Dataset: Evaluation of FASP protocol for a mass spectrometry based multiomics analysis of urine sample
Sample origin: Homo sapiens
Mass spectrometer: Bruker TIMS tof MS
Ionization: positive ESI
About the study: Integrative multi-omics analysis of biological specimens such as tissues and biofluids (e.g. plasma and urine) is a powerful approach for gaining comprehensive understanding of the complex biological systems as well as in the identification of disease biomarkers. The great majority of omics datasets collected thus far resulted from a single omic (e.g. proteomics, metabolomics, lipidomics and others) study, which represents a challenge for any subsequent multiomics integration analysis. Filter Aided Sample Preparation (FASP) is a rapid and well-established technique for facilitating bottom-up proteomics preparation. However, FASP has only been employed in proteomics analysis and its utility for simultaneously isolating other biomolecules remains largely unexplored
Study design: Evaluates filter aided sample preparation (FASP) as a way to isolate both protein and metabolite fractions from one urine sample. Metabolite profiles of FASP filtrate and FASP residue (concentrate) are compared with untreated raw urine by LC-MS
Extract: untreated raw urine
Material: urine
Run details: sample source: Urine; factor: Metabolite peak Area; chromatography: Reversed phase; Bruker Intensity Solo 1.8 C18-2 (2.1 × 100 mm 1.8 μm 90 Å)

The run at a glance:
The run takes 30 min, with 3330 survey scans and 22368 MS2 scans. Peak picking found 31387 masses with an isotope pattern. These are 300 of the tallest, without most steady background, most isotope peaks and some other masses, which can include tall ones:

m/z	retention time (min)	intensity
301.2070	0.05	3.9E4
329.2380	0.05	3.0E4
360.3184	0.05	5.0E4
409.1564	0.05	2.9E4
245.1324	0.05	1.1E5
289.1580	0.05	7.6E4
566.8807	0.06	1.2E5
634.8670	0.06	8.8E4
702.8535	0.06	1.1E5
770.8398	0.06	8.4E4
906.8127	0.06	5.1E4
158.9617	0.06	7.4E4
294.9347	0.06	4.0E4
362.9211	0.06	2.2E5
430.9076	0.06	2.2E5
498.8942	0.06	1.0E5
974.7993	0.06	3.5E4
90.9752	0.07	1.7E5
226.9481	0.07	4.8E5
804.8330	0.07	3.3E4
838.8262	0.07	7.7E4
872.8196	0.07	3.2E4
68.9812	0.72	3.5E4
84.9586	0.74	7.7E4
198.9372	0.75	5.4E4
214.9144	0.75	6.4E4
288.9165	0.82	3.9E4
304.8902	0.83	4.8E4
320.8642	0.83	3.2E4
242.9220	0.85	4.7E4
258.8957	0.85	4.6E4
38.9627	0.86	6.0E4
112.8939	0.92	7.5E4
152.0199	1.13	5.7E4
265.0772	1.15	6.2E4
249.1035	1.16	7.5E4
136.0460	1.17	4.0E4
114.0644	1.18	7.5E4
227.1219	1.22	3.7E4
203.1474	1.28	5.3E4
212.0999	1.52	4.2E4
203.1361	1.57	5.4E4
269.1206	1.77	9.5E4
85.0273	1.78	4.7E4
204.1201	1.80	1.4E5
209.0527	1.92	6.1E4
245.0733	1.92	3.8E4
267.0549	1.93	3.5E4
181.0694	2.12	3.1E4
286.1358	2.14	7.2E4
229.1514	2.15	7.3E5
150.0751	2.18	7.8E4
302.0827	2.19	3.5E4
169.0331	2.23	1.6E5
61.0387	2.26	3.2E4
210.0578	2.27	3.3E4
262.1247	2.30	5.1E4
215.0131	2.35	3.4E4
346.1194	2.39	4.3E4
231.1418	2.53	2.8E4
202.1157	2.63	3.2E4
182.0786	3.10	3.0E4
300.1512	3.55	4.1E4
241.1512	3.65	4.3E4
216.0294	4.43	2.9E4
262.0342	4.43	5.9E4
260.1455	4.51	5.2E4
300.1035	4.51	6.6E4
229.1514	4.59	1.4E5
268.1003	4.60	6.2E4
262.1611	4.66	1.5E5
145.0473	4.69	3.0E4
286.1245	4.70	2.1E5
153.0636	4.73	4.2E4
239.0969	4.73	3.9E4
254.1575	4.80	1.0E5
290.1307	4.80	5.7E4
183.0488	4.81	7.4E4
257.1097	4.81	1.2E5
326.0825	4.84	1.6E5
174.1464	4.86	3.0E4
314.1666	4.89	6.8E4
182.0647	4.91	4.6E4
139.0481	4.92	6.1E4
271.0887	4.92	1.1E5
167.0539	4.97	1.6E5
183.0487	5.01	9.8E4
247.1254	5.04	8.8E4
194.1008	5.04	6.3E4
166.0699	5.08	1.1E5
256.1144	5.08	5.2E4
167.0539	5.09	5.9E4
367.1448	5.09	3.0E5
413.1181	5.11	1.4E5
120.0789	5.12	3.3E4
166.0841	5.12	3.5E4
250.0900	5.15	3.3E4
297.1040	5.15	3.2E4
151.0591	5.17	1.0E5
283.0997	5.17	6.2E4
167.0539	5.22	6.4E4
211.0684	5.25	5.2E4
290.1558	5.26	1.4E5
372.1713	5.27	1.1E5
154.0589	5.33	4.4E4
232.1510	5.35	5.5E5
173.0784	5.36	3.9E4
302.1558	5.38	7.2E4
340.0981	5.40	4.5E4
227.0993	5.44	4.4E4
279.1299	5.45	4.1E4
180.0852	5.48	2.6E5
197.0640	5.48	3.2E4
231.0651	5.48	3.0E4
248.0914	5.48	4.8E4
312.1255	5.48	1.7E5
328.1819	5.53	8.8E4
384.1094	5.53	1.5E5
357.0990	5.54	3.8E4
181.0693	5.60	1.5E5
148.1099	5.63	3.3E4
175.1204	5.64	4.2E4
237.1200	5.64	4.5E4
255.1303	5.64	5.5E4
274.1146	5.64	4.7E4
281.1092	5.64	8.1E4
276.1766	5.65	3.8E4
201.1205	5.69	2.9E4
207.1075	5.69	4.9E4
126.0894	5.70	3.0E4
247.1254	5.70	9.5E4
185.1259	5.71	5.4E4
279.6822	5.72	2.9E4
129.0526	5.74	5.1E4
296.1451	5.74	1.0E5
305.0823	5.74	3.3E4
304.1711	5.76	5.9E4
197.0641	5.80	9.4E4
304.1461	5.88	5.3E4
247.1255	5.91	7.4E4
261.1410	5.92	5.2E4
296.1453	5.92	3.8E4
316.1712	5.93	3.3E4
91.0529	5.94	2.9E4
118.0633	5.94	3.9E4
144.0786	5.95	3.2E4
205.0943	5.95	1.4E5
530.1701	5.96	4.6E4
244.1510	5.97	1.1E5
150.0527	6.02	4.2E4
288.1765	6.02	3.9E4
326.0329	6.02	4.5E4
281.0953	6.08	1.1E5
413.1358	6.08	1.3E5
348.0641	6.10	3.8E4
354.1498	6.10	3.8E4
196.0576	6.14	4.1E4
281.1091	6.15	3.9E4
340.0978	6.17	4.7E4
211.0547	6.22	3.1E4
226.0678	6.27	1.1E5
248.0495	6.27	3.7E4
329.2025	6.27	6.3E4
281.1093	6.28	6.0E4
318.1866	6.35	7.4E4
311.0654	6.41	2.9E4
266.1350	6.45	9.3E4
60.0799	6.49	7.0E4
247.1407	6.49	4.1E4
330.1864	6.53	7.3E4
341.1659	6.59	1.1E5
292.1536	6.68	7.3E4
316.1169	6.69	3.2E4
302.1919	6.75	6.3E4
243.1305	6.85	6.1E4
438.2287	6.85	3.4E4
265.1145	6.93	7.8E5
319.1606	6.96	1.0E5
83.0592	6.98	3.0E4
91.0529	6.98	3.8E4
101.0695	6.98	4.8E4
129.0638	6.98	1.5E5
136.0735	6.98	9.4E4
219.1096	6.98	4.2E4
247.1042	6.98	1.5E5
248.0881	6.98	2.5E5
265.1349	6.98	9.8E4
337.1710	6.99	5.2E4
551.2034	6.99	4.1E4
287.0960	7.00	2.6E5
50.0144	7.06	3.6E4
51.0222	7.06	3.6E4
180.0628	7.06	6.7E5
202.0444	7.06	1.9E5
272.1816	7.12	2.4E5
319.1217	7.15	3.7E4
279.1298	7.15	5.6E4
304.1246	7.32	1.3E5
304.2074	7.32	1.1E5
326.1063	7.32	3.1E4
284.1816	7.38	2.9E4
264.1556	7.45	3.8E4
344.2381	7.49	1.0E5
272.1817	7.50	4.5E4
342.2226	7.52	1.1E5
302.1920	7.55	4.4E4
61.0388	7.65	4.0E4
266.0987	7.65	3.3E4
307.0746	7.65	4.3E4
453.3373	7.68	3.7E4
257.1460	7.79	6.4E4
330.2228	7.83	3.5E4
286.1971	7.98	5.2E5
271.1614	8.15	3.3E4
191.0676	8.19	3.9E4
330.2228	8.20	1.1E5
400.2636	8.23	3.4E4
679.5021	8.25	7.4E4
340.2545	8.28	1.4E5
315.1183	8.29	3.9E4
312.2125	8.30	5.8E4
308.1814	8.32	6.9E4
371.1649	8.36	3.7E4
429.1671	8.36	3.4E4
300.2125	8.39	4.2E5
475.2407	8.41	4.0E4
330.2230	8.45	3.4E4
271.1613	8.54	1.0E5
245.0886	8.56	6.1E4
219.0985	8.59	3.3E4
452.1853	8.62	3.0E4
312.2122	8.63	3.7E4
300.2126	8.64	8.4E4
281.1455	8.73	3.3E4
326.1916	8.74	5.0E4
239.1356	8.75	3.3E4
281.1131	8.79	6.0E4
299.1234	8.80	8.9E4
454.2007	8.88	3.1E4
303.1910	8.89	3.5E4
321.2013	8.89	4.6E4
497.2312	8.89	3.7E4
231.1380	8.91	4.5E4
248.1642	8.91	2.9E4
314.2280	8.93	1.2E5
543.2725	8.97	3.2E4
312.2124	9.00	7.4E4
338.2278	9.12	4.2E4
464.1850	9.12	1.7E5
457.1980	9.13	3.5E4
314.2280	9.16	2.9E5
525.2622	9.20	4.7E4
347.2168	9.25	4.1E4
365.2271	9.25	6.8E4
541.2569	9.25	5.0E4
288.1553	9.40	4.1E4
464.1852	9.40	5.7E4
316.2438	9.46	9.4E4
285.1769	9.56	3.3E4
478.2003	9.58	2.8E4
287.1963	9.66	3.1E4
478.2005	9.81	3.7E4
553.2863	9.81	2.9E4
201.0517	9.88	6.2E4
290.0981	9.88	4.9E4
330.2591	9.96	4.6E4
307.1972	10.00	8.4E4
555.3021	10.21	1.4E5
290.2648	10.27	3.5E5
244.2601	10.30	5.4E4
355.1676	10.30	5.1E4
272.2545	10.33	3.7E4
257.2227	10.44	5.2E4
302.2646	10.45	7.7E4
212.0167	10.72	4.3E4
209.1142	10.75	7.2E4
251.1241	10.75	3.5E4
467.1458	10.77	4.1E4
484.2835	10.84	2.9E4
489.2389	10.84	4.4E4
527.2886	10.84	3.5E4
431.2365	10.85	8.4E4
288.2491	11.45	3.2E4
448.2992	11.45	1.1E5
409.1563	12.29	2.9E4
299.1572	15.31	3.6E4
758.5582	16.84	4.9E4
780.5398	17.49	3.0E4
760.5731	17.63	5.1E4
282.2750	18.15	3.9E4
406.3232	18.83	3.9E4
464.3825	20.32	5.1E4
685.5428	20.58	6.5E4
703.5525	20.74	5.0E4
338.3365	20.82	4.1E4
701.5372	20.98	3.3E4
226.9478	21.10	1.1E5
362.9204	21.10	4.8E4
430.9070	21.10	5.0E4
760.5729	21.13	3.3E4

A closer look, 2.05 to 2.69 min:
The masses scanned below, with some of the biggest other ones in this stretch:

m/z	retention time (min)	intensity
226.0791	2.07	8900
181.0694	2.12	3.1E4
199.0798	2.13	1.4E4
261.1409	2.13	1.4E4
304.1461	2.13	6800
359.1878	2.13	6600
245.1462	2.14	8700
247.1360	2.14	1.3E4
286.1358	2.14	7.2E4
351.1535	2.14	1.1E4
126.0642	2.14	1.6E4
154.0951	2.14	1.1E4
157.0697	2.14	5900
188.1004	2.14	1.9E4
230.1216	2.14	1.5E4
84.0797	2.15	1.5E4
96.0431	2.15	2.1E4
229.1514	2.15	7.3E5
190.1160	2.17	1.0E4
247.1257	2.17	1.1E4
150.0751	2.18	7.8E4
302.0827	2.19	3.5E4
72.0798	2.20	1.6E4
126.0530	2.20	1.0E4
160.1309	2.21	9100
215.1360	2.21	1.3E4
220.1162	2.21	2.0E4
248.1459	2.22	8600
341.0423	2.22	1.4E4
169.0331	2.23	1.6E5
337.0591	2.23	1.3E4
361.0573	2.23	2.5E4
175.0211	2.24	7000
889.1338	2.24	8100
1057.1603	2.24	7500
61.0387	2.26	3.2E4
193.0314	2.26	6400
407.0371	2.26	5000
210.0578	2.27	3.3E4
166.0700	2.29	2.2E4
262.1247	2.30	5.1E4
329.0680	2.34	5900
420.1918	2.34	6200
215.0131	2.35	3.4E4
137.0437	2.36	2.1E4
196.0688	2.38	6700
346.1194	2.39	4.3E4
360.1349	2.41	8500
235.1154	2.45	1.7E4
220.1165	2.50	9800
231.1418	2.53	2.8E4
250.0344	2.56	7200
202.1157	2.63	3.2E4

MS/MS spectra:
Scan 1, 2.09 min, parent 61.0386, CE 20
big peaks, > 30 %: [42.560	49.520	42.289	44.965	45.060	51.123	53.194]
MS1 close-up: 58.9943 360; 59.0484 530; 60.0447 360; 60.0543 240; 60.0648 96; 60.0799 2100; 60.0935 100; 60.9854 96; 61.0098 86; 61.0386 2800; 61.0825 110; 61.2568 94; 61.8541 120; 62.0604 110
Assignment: Ion formula probably CH5N2O+. A better scan would help confirm this. Much of the strong signal is not assigned to this ion.

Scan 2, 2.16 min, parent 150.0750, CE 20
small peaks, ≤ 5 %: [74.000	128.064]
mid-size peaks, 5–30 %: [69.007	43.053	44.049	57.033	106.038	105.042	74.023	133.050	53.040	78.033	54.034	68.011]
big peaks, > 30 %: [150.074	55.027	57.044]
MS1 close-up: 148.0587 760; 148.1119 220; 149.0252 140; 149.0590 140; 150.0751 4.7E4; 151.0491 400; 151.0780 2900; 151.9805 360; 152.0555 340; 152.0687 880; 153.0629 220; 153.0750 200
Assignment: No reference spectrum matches. Formula: undetermined. Precursor loses NH3 to 133.050. Low-mass fragments fit 74.023 C2H4NO2+, 57.044 C2H5N2+, 57.033 C3H5O+, 55.027 C2H3N2+, 44.049 C2H6N+, 43.053 C3H7+.

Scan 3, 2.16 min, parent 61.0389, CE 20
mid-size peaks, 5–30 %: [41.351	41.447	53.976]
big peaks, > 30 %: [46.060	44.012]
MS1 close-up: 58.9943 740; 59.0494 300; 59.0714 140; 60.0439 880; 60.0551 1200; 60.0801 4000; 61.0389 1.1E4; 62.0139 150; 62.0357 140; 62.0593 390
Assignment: Ion formula probably CH5N2O+. Much of the strong signal is not assigned to this ion.

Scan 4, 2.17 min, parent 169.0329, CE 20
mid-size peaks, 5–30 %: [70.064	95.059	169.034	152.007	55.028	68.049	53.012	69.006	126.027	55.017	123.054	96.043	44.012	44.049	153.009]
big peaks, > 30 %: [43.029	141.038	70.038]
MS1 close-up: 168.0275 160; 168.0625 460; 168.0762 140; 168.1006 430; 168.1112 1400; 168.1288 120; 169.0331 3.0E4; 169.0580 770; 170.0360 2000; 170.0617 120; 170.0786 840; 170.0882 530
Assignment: [M+H]+ of C5H4N4O3, probably Uric acid, O=c1[nH]c(=O)c2[nH]c(O)nc2[nH]1. A better scan would help confirm this. Estimated probability 0.81.
Peaks:
- 169.034 C5H5N4O3+ precursor
- 141.038 C4H5N4O2+ loss of CO
- 126.027 C4H4N3O2+ loss of HNCO
- 55.028 C2H3N2+ loss of C3H2N2O3
- 55.017 C3H3O+ loss of C2H2N4O2
- 53.012 C2HN2+ loss of C3H4N2O3
- 44.012 CH2NO+ loss of C4H3N3O2
Ranked candidates for C5H4N4O3 [M+H]+:
- 0.81 Uric acid, O=c1[nH]c(=O)c2[nH]c(O)nc2[nH]1
- 0.19 not listed

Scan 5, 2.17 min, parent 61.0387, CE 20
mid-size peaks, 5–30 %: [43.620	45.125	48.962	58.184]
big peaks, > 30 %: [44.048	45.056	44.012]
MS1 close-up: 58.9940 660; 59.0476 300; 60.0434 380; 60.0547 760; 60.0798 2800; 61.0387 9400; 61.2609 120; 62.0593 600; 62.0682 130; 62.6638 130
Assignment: Ion formula probably CH5N2O+. A better scan would help confirm this. Much of the strong signal is not assigned to this ion.

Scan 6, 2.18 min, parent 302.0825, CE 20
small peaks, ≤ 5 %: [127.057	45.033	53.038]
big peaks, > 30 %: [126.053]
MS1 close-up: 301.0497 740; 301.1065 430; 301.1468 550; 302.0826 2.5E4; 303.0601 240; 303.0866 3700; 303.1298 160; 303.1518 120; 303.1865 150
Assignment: Ion formula probably C12H16NO8+. Estimated probability 0.82.
Peaks:
- 126.053 C6H8NO2+ loss of C6H8O6

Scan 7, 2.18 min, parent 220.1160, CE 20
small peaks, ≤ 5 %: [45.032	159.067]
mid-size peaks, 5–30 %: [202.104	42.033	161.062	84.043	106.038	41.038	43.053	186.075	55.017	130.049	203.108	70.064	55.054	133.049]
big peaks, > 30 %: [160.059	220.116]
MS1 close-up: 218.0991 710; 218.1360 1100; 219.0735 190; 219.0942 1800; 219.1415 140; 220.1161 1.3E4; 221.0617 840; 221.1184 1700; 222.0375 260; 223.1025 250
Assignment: [M+H]+ of C10H13N5O; a weak lead is Zeatin, CC(=CCNc1nc[nH]c2ncnc1-2)CO or something close to it. Estimated probability 0.51. Likely class: Imidazopyrimidines.
Peaks:
- 220.116 C10H14N5O+ precursor
- 186.075 C9H8N5+
- 160.059 C7H6N5+ loss of C3H8O
- 133.049 C6H5N4+ loss of C4H9NO
- 106.038 C5H4N3+ loss of C5H10N2O
- 84.043 C4H6NO+ loss of C6H8N4
- 70.064 C4H8N+ loss of C6H6N4O
- 55.054 C4H7+ loss of C6H7N5O
- 55.017 C3H3O+ loss of C7H11N5
- 45.032 C2H5O+ loss of C8H9N5
- 43.053 C3H7+ loss of C7H7N5O
- 42.033 C2H4N+ loss of C8H10N4O
- 41.038 C3H5+ loss of C7H9N5O
Ranked candidates for C10H13N5O [M+H]+:
- 0.45 Zeatin, CC(=CCNc1nc[nH]c2ncnc1-2)CO
- 0.10 1-(6-amino-7H-purin-2-yl)-3-methylbut-2-en-1-ol, CC(C)=CC(O)c1nc(N)c2[nH]cnc2n1
- 0.04 C=C(C)C(O)CNc1ncnc2nc[nH]c12 (in silico)
- 0.03 CC(C)C1Nc2c3ncnc-3ncn2C1O (in silico)
- 0.38 not listed

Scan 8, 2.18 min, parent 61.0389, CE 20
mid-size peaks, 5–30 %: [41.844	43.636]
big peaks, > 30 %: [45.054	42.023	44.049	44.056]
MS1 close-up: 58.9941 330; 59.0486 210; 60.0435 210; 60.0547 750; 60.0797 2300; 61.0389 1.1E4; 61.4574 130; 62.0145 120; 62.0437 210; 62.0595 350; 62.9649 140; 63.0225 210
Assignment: Ion formula probably CH5N2O+. Much of the strong signal is not assigned to this ion.

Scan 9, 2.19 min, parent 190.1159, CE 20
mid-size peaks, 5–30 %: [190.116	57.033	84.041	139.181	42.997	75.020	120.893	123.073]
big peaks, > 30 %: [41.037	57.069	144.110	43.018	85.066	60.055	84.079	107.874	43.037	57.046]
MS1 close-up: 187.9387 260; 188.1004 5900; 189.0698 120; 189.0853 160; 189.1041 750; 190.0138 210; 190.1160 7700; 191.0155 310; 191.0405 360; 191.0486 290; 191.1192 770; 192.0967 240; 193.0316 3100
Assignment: Ion formula probably C7H16N3O3+. A better scan would help confirm this. Estimated probability 0.83.
Peaks:
- 190.116 C7H16N3O3+ precursor
- 85.066 C5H9O+ loss of C2H7N3O2
- 84.079 C5H10N+ loss of C2H6N2O3
- 57.069 C4H9+ loss of C3H7N3O3
- 57.046 C2H5N2+ loss of C5H11NO3
- 57.033 C3H5O+ loss of C4H11N3O2
- 43.018 C2H3O+ loss of C5H13N3O2
- 41.037 C3H5+ loss of C4H11N3O3

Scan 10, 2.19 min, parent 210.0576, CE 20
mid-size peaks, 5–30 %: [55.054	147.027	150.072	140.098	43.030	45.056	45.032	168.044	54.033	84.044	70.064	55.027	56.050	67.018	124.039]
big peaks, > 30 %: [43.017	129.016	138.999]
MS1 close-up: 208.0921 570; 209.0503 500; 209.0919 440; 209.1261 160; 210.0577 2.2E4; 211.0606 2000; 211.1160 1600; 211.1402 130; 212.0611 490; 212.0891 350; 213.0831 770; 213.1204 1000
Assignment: [M+NH4]+ of C6H8O7, probably Citric acid, O=C(O)CC(O)(CC(=O)O)C(=O)O. A better scan would help confirm this. Estimated probability 0.86.
Peaks:
- 147.027 C5H7O5+ loss of CH5NO2
- 129.016 C5H5O4+
- 67.018 C4H3O+
- 55.054 C4H7+ loss of C2H5NO7
- 45.032 C2H5O+ loss of C4H7NO6
- 43.017 C2H3O+ loss of C4H9NO6
Ranked candidates for C6H8O7 [M+NH4]+:
- 0.86 Citric acid, O=C(O)CC(O)(CC(=O)O)C(=O)O
- 0.14 not listed

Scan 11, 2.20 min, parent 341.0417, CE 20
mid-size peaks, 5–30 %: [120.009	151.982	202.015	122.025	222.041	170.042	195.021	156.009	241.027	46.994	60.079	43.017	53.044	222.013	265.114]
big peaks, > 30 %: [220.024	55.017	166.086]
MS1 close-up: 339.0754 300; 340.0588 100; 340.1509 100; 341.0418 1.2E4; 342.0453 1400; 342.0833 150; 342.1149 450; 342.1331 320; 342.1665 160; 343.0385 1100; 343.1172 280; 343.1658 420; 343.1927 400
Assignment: Ion formula probably C10H17N2O7S2+. A better scan would help confirm this. Estimated probability 0.79.
Peaks:
- 220.024 C7H10NO5S+ loss of C3H7NO2S
- 202.015 C7H8NO4S+ loss of C3H9NO3S
- 195.021 C8H7N2O2S+
- 170.042 C7H8NO4+ loss of C3H9NO3S2
- 166.086 C9H12NO2+ loss of CH5NO5S2
- 156.009 C6H6NO2S+ loss of C4H11NO5S
- 120.009 C3H6NO2S+
- 60.079 C3H10N+
- 55.017 C3H3O+
- 46.994 CH3S+
- 43.017 C2H3O+
Ranked candidates for C10H16N2O7S2 [M+H]+:
- 0.28 NC(CSSC(C(=O)CCC(=O)O)C(N)C(=O)O)C(=O)O
- 0.72 not listed

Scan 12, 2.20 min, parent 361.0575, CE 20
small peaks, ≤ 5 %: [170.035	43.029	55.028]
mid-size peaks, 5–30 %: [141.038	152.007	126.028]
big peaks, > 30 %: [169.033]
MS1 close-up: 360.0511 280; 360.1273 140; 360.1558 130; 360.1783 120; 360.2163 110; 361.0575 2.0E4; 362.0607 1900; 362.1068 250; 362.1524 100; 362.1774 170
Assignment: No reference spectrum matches. Candidate ion formulas, none certain: C15H13N4O5S+ 0.21.

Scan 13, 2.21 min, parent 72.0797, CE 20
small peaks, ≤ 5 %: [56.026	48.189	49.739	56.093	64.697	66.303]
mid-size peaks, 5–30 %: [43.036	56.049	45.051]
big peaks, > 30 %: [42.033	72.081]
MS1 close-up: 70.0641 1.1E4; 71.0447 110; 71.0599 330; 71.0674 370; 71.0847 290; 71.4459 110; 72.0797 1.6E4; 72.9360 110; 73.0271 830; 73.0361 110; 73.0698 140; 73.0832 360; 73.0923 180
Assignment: Ion formula probably C4H10N+. Estimated probability 0.60.
Peaks:
- 72.081 C4H10N+ precursor
- 56.049 C3H6N+ loss of CH4
- 42.033 C2H4N+ loss of C2H6
Ranked candidates for C4H9N [M+H]+:
- 0.32 Pyrrolidine, C1CCNC1
- 0.68 not listed

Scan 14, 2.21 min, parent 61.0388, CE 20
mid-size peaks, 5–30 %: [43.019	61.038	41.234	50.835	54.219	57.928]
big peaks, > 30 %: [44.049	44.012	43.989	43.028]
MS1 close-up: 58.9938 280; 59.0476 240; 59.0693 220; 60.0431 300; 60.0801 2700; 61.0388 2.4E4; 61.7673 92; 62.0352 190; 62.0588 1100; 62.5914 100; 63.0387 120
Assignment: The ion is CH5N2O+. Much of the strong signal is not assigned to this ion.

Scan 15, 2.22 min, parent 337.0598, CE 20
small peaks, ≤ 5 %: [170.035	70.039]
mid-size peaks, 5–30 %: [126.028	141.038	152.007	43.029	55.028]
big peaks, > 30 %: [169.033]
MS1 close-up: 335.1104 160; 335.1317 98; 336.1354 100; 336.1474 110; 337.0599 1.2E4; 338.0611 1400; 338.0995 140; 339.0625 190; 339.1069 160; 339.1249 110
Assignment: Comes out with scan 4, and the two masses fit one molecule, C5H4N4O3, as [M+H]+ there and [2M+H]+ here. The ion is then C10H9N8O6+.
Peaks:
- 55.028 C2H3N2+

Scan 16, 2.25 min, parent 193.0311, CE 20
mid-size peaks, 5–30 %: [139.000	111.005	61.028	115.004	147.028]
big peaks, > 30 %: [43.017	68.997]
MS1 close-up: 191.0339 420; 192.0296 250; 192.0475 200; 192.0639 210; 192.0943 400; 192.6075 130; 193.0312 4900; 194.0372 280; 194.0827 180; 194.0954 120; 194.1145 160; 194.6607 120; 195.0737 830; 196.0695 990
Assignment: Tentatively Citric acid, O=C(O)CC(O)(CC(=O)O)C(=O)O (C6H8O7, [M+H]+). Estimated probability 0.55.
Peaks:
- 147.028 C5H7O5+ loss of CH2O2
- 115.004 C4H3O4+ loss of C2H6O3
- 68.997 C3HO2+ loss of C3H8O5
- 61.028 C2H5O2+ loss of C4H4O5
- 43.017 C2H3O+ loss of C4H6O6
Ranked candidates for C6H8O7 [M+H]+:
- 0.55 Citric acid, O=C(O)CC(O)(CC(=O)O)C(=O)O
- 0.08 2-[(3R)-3,5,5-trihydroxy-2-oxooxolan-3-yl]acetic acid, O=C(O)CC1(O)CC(O)(O)OC1=O
- 0.08 2-(dioxiran-3-ylmethyl)-2-hydroxybutanedioic acid, O=C(O)CC(O)(CC1OO1)C(=O)O
- 0.04 2-(1-hydroperoxyethenyl)-2-hydroxybutanedioic acid, C=C(OO)C(O)(CC(=O)O)C(=O)O
- 0.25 not listed

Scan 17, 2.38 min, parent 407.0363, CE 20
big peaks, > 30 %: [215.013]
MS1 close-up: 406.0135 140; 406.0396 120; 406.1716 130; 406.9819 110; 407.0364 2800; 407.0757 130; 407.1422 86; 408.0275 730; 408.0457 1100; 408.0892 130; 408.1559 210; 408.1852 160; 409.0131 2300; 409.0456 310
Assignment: Elutes with scan 10, and the two masses fit one molecule, C6H8O7, as [M+NH4]+ there and [2M+Na]+ here. Tentatively Citric acid, O=C(O)CC(O)(CC(=O)O)C(=O)O (C6H8O7, [2M+Na]+). Another ion of the same compound would help confirm this. Estimated probability 0.51.
Peaks:
- 215.013 C6H8NaO7+ loss of C6H8O7

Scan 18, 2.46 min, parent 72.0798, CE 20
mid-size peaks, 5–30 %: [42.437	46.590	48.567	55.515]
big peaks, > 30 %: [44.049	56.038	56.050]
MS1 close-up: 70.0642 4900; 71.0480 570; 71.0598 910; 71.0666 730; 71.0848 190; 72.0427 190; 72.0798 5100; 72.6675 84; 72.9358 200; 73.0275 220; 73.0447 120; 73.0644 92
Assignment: Ion formula probably C4H10N+. Estimated probability 0.64.
Peaks:
- 56.050 C3H6N+ loss of CH4
- 44.049 C2H6N+ loss of C2H4
Ranked candidates for C4H9N [M+H]+:
- 0.24 Pyrrolidine, C1CCNC1
- 0.76 not listed

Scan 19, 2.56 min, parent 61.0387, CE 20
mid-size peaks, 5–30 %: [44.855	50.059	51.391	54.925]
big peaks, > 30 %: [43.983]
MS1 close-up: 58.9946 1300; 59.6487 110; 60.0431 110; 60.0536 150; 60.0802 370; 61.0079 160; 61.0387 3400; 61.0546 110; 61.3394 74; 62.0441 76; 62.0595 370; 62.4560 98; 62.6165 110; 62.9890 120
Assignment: The ion is CH5N2O+. A better scan would help confirm this.

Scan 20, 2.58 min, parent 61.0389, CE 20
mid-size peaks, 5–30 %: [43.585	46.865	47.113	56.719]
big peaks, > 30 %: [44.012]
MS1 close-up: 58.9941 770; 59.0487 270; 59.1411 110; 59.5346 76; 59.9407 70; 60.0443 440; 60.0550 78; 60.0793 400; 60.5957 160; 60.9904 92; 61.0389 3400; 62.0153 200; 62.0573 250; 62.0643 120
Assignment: [M+H]+ of CH4N2O, probably Urea, NC(N)=O. A better scan would help confirm this. Estimated probability 0.74.
Peaks:
- 44.012 CH2NO+ loss of NH3
Ranked candidates for CH4N2O [M+H]+:
- 0.74 Urea, NC(N)=O
- 0.26 not listed

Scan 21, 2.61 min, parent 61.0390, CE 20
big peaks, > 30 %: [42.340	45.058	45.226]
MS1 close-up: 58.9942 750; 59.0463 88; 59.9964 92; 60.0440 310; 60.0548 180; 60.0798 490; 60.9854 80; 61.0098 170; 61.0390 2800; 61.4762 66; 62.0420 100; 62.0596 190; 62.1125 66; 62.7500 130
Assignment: Ion formula probably CH5N2O+. A better scan would help confirm this. Much of the strong signal is not assigned to this ion.

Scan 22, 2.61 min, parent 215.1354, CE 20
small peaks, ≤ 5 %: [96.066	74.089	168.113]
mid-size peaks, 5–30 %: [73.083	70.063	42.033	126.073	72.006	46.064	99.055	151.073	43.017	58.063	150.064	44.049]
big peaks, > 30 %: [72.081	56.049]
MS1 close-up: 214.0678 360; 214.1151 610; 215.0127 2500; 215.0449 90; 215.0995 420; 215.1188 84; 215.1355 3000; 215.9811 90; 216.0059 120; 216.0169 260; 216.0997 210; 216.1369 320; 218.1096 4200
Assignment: C10H19N2O3+; most likely C10H18N2O3 as [M+H]+. No structure assigned. Estimated probability 0.90. Likely class: Carboxylic acids and derivatives. A better scan would help confirm this. The spectrum may be mixed.
Peaks:
- 151.073 C9H11O2+
- 99.055 C4H7N2O+ loss of C6H12O2
- 72.081 C4H10N+ loss of C6H9NO3
- 70.063 C4H8N+ loss of C6H11NO3
- 58.063 C3H8N+ loss of C7H11NO3
- 56.049 C3H6N+ loss of C7H13NO3
- 46.064 C2H8N+ loss of C8H11NO3
- 44.049 C2H6N+ loss of C8H13NO3
- 43.017 C2H3O+ loss of C8H16N2O2
- 42.033 C2H4N+ loss of C8H15NO3

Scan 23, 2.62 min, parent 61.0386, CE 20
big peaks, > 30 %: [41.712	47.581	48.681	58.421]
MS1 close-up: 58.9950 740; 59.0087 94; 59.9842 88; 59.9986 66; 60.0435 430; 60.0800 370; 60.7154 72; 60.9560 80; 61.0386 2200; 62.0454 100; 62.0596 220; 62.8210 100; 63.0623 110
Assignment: Ion formula probably CH5N2O+. A better scan would help confirm this. Much of the strong signal is not assigned to this ion.

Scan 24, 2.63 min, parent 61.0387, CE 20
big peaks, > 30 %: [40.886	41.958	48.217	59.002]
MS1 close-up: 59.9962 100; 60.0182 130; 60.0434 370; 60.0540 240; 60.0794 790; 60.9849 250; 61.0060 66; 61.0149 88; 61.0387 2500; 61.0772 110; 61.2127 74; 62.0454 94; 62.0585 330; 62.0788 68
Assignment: Ion formula probably CH5N2O+. A better scan would help confirm this. Much of the strong signal is not assigned to this ion.

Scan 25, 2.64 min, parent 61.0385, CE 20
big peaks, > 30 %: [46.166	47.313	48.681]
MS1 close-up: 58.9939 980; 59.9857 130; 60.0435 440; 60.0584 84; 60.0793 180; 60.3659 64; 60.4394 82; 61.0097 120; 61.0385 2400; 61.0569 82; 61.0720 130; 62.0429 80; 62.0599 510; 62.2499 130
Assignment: Ion formula probably CH5N2O+. A better scan would help confirm this.

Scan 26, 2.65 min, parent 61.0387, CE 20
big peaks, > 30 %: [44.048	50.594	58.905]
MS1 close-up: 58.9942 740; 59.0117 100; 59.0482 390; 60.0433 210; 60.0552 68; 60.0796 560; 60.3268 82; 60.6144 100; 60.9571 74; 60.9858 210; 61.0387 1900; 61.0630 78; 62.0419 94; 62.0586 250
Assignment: The ion is CH5N2O+. A better scan would help confirm this. Much of the strong signal is not assigned to this ion.

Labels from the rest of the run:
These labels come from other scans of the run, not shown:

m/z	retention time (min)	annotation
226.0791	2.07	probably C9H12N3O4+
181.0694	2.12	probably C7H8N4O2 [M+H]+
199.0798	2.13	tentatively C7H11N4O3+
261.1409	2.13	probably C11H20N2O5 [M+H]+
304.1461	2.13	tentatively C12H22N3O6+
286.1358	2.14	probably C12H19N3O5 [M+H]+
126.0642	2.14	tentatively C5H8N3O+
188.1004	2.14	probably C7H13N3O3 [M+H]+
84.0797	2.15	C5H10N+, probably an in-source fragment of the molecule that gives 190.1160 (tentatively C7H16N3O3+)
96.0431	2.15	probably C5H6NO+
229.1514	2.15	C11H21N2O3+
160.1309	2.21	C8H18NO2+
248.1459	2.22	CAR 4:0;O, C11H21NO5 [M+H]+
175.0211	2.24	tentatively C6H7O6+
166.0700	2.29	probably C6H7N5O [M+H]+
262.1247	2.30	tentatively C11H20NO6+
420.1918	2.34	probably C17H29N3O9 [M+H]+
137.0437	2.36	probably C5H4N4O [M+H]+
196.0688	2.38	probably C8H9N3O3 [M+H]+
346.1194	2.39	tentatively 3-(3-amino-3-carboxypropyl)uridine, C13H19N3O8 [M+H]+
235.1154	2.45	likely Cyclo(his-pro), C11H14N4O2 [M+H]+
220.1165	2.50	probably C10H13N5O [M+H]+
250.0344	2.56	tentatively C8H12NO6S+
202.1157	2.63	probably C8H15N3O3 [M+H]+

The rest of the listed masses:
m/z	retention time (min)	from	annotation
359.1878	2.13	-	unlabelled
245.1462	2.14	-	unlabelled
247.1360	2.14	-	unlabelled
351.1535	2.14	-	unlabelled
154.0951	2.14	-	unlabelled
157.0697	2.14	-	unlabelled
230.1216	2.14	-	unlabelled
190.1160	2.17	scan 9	tentatively C7H16N3O3+
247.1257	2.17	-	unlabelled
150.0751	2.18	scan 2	unlabelled
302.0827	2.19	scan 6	tentatively C12H16NO8+
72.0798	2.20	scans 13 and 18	tentatively C4H10N+
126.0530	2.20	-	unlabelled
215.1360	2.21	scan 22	probably C10H18N2O3 [M+H]+ (the spectrum may be mixed)
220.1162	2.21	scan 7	tentatively Zeatin or an isomer, C10H13N5O [M+H]+
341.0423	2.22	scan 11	tentatively C10H17N2O7S2+
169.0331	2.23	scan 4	likely Uric acid, C5H4N4O3 [M+H]+
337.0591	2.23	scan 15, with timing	probably [2M+H]+ of the molecule that gives 169.0331 (likely Uric acid)
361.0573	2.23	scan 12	unlabelled
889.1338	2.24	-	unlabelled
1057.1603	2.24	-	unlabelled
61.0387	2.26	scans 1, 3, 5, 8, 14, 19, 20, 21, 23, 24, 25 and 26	likely Urea, CH4N2O [M+H]+
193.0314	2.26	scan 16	tentatively Citric acid, C6H8O7 [M+H]+
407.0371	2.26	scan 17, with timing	probably [2M+Na]+ of the molecule that gives 210.0578 (likely Citric acid)
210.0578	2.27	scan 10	likely Citric acid, C6H8O7 [M+NH4]+
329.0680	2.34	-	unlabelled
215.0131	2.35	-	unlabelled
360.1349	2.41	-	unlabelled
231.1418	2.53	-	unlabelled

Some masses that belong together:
- At 2.23 min, 2 masses probably come from one molecule, likely Uric acid (C5H4N4O3): 169.0331 [M+H]+ and 337.0591 [2M+H]+.
- At 2.27 min, 2 masses probably come from one molecule, likely Citric acid (C6H8O7): 210.0578 [M+NH4]+ and 407.0371 [2M+Na]+.